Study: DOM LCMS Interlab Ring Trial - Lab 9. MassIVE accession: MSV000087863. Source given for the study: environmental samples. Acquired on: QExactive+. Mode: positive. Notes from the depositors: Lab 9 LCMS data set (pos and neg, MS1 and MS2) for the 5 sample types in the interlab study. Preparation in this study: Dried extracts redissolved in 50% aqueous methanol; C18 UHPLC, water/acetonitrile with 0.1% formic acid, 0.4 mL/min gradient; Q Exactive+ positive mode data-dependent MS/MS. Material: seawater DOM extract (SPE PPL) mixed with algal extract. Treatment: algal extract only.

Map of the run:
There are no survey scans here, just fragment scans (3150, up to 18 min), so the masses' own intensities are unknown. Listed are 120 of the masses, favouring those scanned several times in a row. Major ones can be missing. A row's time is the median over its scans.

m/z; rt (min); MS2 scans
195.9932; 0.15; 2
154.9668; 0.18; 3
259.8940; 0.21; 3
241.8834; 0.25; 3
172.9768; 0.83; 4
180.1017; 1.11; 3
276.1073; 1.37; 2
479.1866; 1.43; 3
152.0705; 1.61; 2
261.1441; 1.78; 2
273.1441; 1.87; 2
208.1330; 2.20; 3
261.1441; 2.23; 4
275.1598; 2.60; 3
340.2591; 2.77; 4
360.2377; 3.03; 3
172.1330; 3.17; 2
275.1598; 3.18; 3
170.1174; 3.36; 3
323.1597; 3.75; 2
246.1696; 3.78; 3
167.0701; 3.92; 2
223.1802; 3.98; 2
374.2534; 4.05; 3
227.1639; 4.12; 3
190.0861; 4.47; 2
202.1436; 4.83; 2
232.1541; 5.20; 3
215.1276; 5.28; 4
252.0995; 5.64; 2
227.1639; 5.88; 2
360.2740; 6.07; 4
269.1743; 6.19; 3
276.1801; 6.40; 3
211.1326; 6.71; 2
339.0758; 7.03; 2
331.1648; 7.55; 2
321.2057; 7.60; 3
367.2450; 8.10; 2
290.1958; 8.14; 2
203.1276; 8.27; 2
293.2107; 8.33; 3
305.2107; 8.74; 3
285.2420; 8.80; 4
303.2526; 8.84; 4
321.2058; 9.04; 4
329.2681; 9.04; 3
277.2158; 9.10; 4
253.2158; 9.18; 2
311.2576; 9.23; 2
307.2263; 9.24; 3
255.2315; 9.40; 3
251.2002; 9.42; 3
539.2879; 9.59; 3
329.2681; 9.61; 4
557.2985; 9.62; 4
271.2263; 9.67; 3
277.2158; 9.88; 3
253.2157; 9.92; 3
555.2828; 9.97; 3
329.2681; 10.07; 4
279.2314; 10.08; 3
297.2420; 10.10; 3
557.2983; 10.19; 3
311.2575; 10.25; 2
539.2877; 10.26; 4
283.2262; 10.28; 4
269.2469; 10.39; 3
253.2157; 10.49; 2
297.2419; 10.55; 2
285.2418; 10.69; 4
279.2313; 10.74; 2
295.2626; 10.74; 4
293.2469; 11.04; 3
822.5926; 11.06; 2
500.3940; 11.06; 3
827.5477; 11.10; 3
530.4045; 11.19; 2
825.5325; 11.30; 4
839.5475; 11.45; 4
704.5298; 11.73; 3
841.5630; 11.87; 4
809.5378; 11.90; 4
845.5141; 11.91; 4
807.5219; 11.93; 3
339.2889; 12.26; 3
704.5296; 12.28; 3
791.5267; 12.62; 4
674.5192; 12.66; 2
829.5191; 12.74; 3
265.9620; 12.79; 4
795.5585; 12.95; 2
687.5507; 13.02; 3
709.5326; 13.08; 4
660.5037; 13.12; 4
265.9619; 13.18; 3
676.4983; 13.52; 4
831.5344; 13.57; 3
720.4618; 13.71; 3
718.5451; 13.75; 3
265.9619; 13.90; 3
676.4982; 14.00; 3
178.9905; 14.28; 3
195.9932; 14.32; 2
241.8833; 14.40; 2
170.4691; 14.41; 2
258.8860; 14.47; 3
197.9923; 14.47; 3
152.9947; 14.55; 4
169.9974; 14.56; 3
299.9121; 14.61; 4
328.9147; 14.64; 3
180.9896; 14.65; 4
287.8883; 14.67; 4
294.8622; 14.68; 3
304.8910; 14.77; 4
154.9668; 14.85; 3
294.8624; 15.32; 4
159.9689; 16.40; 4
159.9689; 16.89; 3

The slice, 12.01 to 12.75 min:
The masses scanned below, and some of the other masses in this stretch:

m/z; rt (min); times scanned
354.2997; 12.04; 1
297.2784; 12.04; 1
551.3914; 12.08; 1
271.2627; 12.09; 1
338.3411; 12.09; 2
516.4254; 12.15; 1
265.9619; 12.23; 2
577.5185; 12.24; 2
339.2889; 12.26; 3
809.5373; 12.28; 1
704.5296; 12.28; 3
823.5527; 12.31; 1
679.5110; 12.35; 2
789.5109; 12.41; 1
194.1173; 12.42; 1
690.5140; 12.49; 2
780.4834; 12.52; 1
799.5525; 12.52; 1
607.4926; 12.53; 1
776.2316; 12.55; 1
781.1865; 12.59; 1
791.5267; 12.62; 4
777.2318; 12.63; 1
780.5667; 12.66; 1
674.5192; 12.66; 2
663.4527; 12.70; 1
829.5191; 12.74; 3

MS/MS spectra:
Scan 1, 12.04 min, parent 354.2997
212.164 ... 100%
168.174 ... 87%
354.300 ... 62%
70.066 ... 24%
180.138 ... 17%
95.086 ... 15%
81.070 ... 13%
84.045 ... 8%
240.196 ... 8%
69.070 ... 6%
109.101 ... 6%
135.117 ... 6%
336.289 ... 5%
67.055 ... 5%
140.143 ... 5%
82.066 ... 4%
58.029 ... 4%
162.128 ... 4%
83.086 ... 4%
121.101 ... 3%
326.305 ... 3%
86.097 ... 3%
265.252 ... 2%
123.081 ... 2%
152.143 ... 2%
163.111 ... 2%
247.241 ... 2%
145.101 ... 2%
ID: Fragment formulas: 212.164 C12H22NO2+, 168.174 C11H22N+. Ion formula C21H40NO3+; adduct and structure open. Confidence 0.99.

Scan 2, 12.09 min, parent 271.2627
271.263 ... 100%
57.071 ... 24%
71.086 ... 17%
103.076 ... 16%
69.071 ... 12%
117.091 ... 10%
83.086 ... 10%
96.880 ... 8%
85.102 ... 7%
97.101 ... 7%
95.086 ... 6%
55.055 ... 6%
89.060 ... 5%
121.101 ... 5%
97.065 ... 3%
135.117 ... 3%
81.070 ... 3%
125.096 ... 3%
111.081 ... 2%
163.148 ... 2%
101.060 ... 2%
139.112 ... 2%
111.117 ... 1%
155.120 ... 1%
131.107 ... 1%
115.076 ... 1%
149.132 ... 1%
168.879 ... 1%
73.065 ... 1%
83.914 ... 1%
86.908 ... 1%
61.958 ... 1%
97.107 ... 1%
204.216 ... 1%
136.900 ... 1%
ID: Peaks explained: 71.086 C5H11+, 57.071 C4H9+. Likely formula C17H34O2 ([M+H]+, ion C17H35O2+). Confidence 0.97. Class: Fatty Acyls.
Ranked candidates for C17H34O2 [M+H]+:
  Methyl hexadecanoate, CCCCCCCCCCCCCCCC(=O)OC 0.38
  not listed 0.62

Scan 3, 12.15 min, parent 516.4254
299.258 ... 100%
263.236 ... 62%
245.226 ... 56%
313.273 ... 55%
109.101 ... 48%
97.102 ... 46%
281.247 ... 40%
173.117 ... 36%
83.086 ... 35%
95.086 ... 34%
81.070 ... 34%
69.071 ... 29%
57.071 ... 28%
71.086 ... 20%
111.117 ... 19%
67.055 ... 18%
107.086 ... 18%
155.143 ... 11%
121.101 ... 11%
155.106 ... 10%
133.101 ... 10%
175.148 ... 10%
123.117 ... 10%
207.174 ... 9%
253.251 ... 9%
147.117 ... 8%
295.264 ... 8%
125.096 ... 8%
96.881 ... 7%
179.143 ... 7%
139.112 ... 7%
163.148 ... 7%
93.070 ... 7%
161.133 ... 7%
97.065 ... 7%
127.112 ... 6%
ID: Assigned ions: 299.258 C18H35O3+, 281.247 C18H33O2+, 263.236 C18H31O+, 245.226 C18H29+, 109.101 C8H13+, 97.102 C7H13+. Likely formula C29H54O6 ([M+NH4]+, ion C29H58NO6+). Confidence 0.94.

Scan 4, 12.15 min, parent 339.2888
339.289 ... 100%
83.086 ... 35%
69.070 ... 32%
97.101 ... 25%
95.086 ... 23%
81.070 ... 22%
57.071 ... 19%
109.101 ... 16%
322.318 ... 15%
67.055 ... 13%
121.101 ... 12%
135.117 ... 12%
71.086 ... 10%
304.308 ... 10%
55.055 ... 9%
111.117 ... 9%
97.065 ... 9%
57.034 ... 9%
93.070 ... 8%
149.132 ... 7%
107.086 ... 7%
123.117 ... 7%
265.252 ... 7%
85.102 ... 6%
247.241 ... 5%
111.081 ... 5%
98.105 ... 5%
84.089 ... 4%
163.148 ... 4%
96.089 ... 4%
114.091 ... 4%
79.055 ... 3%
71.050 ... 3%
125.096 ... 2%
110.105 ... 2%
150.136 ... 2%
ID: Ion formula C21H39O3+; adduct and structure open. Confidence 1.00. Class: Glycerolipids.

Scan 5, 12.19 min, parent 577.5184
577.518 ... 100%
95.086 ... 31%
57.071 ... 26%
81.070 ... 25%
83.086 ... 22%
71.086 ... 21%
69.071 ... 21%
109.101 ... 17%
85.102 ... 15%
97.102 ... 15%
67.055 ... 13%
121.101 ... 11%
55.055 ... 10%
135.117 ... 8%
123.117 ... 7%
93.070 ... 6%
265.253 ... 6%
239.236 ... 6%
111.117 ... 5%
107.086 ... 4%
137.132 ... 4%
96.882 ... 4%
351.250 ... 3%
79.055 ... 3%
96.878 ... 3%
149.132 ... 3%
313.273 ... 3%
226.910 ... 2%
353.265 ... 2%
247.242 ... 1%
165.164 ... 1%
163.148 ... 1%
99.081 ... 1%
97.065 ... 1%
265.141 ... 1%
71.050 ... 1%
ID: Peaks explained: 95.086 C7H11+, 81.070 C6H9+, 57.071 C4H9+. Ion formula C37H69O4+; adduct and structure open. Confidence 1.00. Class: Glycerolipids.

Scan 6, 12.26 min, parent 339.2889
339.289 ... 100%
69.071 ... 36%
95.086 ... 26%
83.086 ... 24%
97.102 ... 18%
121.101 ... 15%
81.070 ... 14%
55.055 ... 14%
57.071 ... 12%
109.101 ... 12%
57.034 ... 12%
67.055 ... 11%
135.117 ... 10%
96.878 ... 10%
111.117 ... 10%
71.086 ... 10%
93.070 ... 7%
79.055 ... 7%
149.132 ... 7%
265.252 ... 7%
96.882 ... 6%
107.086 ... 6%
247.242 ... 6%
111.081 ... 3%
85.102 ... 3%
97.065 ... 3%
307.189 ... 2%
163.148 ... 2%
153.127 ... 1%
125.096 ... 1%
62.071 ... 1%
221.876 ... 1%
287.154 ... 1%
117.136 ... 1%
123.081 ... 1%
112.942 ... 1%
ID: Fragments: 121.101 C9H13+, 97.102 C7H13+, 95.086 C7H11+, 83.086 C6H11+, 81.070 C6H9+, 69.071 C5H9+. Ion formula C21H39O3+; adduct and structure open. Confidence 1.00. Class: Glycerolipids.

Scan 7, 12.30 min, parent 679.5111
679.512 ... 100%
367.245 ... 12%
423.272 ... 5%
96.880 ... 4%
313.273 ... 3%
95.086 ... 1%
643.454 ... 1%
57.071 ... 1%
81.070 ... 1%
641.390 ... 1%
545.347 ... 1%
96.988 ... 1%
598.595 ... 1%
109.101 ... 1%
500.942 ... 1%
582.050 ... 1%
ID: Fragments: 423.272 C22H40NaO6+, 367.245 C19H36NaO5+, 313.273 C19H37O3+, 95.086 C7H11+, 81.070 C6H9+, 57.071 C4H9+. Likely formula C38H72O8 ([M+Na]+, ion C38H72NaO8+). Confidence 0.92.

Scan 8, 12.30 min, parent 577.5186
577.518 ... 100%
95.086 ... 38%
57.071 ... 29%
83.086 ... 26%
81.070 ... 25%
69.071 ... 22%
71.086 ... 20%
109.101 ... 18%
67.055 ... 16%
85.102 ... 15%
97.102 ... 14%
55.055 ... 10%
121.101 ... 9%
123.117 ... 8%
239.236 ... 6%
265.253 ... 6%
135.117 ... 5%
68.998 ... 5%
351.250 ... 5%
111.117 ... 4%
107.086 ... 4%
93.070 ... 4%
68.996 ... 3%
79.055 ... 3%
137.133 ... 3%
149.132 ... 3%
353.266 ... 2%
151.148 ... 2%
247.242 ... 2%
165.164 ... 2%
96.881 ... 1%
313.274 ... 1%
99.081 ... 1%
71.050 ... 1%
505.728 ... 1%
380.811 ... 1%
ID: Fragment formulas: 95.086 C7H11+, 83.086 C6H11+, 81.070 C6H9+, 57.071 C4H9+. Ion formula C37H69O4+; adduct and structure open. Confidence 1.00.

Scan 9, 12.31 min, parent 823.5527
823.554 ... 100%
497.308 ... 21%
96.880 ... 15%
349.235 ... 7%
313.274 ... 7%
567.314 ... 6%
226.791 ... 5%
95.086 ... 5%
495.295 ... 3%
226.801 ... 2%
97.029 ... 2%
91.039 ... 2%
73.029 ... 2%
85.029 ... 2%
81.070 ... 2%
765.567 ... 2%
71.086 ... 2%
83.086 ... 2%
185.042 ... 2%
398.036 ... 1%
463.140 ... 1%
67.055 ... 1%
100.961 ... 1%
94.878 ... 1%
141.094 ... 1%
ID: By mass alone: 97.029 C5H5O2+, 95.086 C7H11+, 91.039 C3H7O3+, 85.029 C4H5O2+, 81.070 C6H9+.

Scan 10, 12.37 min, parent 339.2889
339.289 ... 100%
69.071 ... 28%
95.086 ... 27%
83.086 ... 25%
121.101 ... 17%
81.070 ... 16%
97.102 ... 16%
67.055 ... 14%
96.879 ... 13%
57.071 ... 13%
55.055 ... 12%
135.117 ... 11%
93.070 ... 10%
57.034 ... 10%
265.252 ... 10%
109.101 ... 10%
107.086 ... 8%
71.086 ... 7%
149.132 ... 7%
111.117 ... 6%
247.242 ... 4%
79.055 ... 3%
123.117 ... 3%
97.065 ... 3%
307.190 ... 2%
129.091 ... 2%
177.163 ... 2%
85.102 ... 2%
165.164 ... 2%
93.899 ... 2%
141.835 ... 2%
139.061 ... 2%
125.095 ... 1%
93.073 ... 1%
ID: Ion formula C21H39O3+; adduct and structure open. Confidence 1.00. Class: Glycerolipids.

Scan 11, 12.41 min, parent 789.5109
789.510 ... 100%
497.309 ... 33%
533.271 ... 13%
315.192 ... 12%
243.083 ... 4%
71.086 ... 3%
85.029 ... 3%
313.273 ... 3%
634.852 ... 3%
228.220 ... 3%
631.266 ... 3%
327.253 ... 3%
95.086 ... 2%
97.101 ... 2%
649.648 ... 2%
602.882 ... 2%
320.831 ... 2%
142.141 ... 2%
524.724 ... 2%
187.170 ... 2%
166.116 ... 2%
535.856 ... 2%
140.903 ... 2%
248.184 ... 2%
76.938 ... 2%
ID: By mass alone: 97.101 C7H13+, 95.086 C7H11+, 85.029 C4H5O2+, 71.086 C5H11+.

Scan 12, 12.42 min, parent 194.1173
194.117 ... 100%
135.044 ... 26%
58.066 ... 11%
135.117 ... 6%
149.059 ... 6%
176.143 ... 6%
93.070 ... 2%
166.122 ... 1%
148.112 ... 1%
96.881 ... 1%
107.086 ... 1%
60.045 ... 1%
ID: Fragment formulas: 135.044 C8H7O2+, 58.066 C3H8N+. Ion formula C11H16NO2+; adduct and structure open. Confidence 1.00.

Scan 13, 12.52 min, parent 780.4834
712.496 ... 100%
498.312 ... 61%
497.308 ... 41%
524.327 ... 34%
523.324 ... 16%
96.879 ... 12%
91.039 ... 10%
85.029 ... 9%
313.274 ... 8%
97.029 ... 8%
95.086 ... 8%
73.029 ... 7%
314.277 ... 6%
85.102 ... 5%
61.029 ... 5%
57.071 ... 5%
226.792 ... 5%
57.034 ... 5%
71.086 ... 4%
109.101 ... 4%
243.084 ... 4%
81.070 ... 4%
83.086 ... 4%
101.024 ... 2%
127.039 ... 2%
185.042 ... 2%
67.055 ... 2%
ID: By mass alone: 97.029 C5H5O2+, 95.086 C7H11+, 91.039 C3H7O3+, 85.029 C4H5O2+, 73.029 C3H5O2+.

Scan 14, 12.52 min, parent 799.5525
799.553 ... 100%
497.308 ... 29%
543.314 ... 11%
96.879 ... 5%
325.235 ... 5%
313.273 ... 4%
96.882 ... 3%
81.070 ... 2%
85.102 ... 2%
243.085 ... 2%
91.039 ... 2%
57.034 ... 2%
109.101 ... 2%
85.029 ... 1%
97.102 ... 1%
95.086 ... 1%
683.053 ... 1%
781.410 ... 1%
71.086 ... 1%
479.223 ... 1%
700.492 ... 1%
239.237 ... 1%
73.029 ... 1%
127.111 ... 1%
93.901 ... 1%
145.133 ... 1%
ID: By mass alone: 109.101 C8H13+, 91.039 C3H7O3+, 85.102 C6H13+, 85.029 C4H5O2+, 81.070 C6H9+.

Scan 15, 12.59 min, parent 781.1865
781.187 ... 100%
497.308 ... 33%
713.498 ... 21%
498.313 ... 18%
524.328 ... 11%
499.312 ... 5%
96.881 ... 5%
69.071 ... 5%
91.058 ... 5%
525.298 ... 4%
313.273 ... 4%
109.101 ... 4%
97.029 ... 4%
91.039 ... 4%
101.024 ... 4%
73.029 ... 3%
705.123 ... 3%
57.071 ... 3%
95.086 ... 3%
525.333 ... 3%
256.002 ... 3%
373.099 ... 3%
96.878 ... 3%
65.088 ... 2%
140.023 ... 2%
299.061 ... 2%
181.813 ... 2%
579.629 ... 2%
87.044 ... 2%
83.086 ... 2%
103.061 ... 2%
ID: By mass alone: 109.101 C8H13+, 101.024 C4H5O3+, 97.029 C5H5O2+, 95.086 C7H11+, 91.039 C3H7O3+.

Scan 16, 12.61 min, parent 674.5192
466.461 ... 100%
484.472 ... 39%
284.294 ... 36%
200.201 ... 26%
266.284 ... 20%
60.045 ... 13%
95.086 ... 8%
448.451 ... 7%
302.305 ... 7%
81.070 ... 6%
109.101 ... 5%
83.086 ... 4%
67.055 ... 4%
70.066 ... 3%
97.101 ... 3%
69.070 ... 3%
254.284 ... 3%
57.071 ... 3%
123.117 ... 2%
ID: Assigned product ions: 484.472 C30H62NO3+, 466.461 C30H60NO2+, 284.294 C18H38NO+, 200.201 C12H26NO+. Likely formula C37H71NO9 ([M+H]+, ion C37H72NO9+). Confidence 0.96. Class: Sphingolipids.

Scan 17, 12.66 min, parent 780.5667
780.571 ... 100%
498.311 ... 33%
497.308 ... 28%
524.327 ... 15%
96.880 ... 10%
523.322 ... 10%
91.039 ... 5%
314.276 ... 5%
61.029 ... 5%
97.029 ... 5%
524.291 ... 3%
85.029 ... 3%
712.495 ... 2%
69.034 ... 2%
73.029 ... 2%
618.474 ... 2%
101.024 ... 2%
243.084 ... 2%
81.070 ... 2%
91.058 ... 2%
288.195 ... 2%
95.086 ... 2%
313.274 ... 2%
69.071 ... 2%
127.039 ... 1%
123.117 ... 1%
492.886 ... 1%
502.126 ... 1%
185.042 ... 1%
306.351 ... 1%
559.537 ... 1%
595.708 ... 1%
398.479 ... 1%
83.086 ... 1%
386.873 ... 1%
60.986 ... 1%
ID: By mass alone: 101.024 C4H5O3+, 97.029 C5H5O2+, 91.039 C3H7O3+, 85.029 C4H5O2+, 81.070 C6H9+.

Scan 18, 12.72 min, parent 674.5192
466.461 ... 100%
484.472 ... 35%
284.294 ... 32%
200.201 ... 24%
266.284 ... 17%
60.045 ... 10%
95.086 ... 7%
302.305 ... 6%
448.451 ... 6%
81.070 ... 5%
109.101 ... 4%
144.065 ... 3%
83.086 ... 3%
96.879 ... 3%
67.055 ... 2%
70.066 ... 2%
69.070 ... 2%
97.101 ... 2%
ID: Assigned ions: 484.472 C30H62NO3+, 466.461 C30H60NO2+, 284.294 C18H38NO+, 200.201 C12H26NO+. Likely formula C37H71NO9 ([M+H]+, ion C37H72NO9+). Confidence 0.96. Class: Sphingolipids.

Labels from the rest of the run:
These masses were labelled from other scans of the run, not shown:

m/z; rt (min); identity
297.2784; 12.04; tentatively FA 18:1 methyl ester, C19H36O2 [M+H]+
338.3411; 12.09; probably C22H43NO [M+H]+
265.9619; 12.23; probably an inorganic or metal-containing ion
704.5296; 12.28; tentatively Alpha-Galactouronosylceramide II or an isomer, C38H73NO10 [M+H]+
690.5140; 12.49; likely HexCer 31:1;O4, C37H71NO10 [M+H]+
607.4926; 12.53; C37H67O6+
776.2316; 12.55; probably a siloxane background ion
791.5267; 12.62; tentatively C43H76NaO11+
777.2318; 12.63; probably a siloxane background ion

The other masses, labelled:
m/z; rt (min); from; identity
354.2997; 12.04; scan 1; C21H40NO3+
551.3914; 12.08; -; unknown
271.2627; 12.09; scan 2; probably C17H34O2 [M+H]+
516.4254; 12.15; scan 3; probably C29H54O6 [M+NH4]+
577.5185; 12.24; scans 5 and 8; C37H69O4+
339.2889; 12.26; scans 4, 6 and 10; C21H39O3+
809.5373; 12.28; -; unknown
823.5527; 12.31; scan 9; unknown
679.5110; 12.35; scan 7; probably C38H72O8 [M+Na]+
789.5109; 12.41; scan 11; unknown
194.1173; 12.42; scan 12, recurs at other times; C11H16NO2+ (perhaps background, or a peak's tail)
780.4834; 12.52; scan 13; unknown
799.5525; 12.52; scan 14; unknown
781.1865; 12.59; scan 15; unknown
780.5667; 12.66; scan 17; unknown
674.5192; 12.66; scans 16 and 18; probably C37H71NO9 [M+H]+
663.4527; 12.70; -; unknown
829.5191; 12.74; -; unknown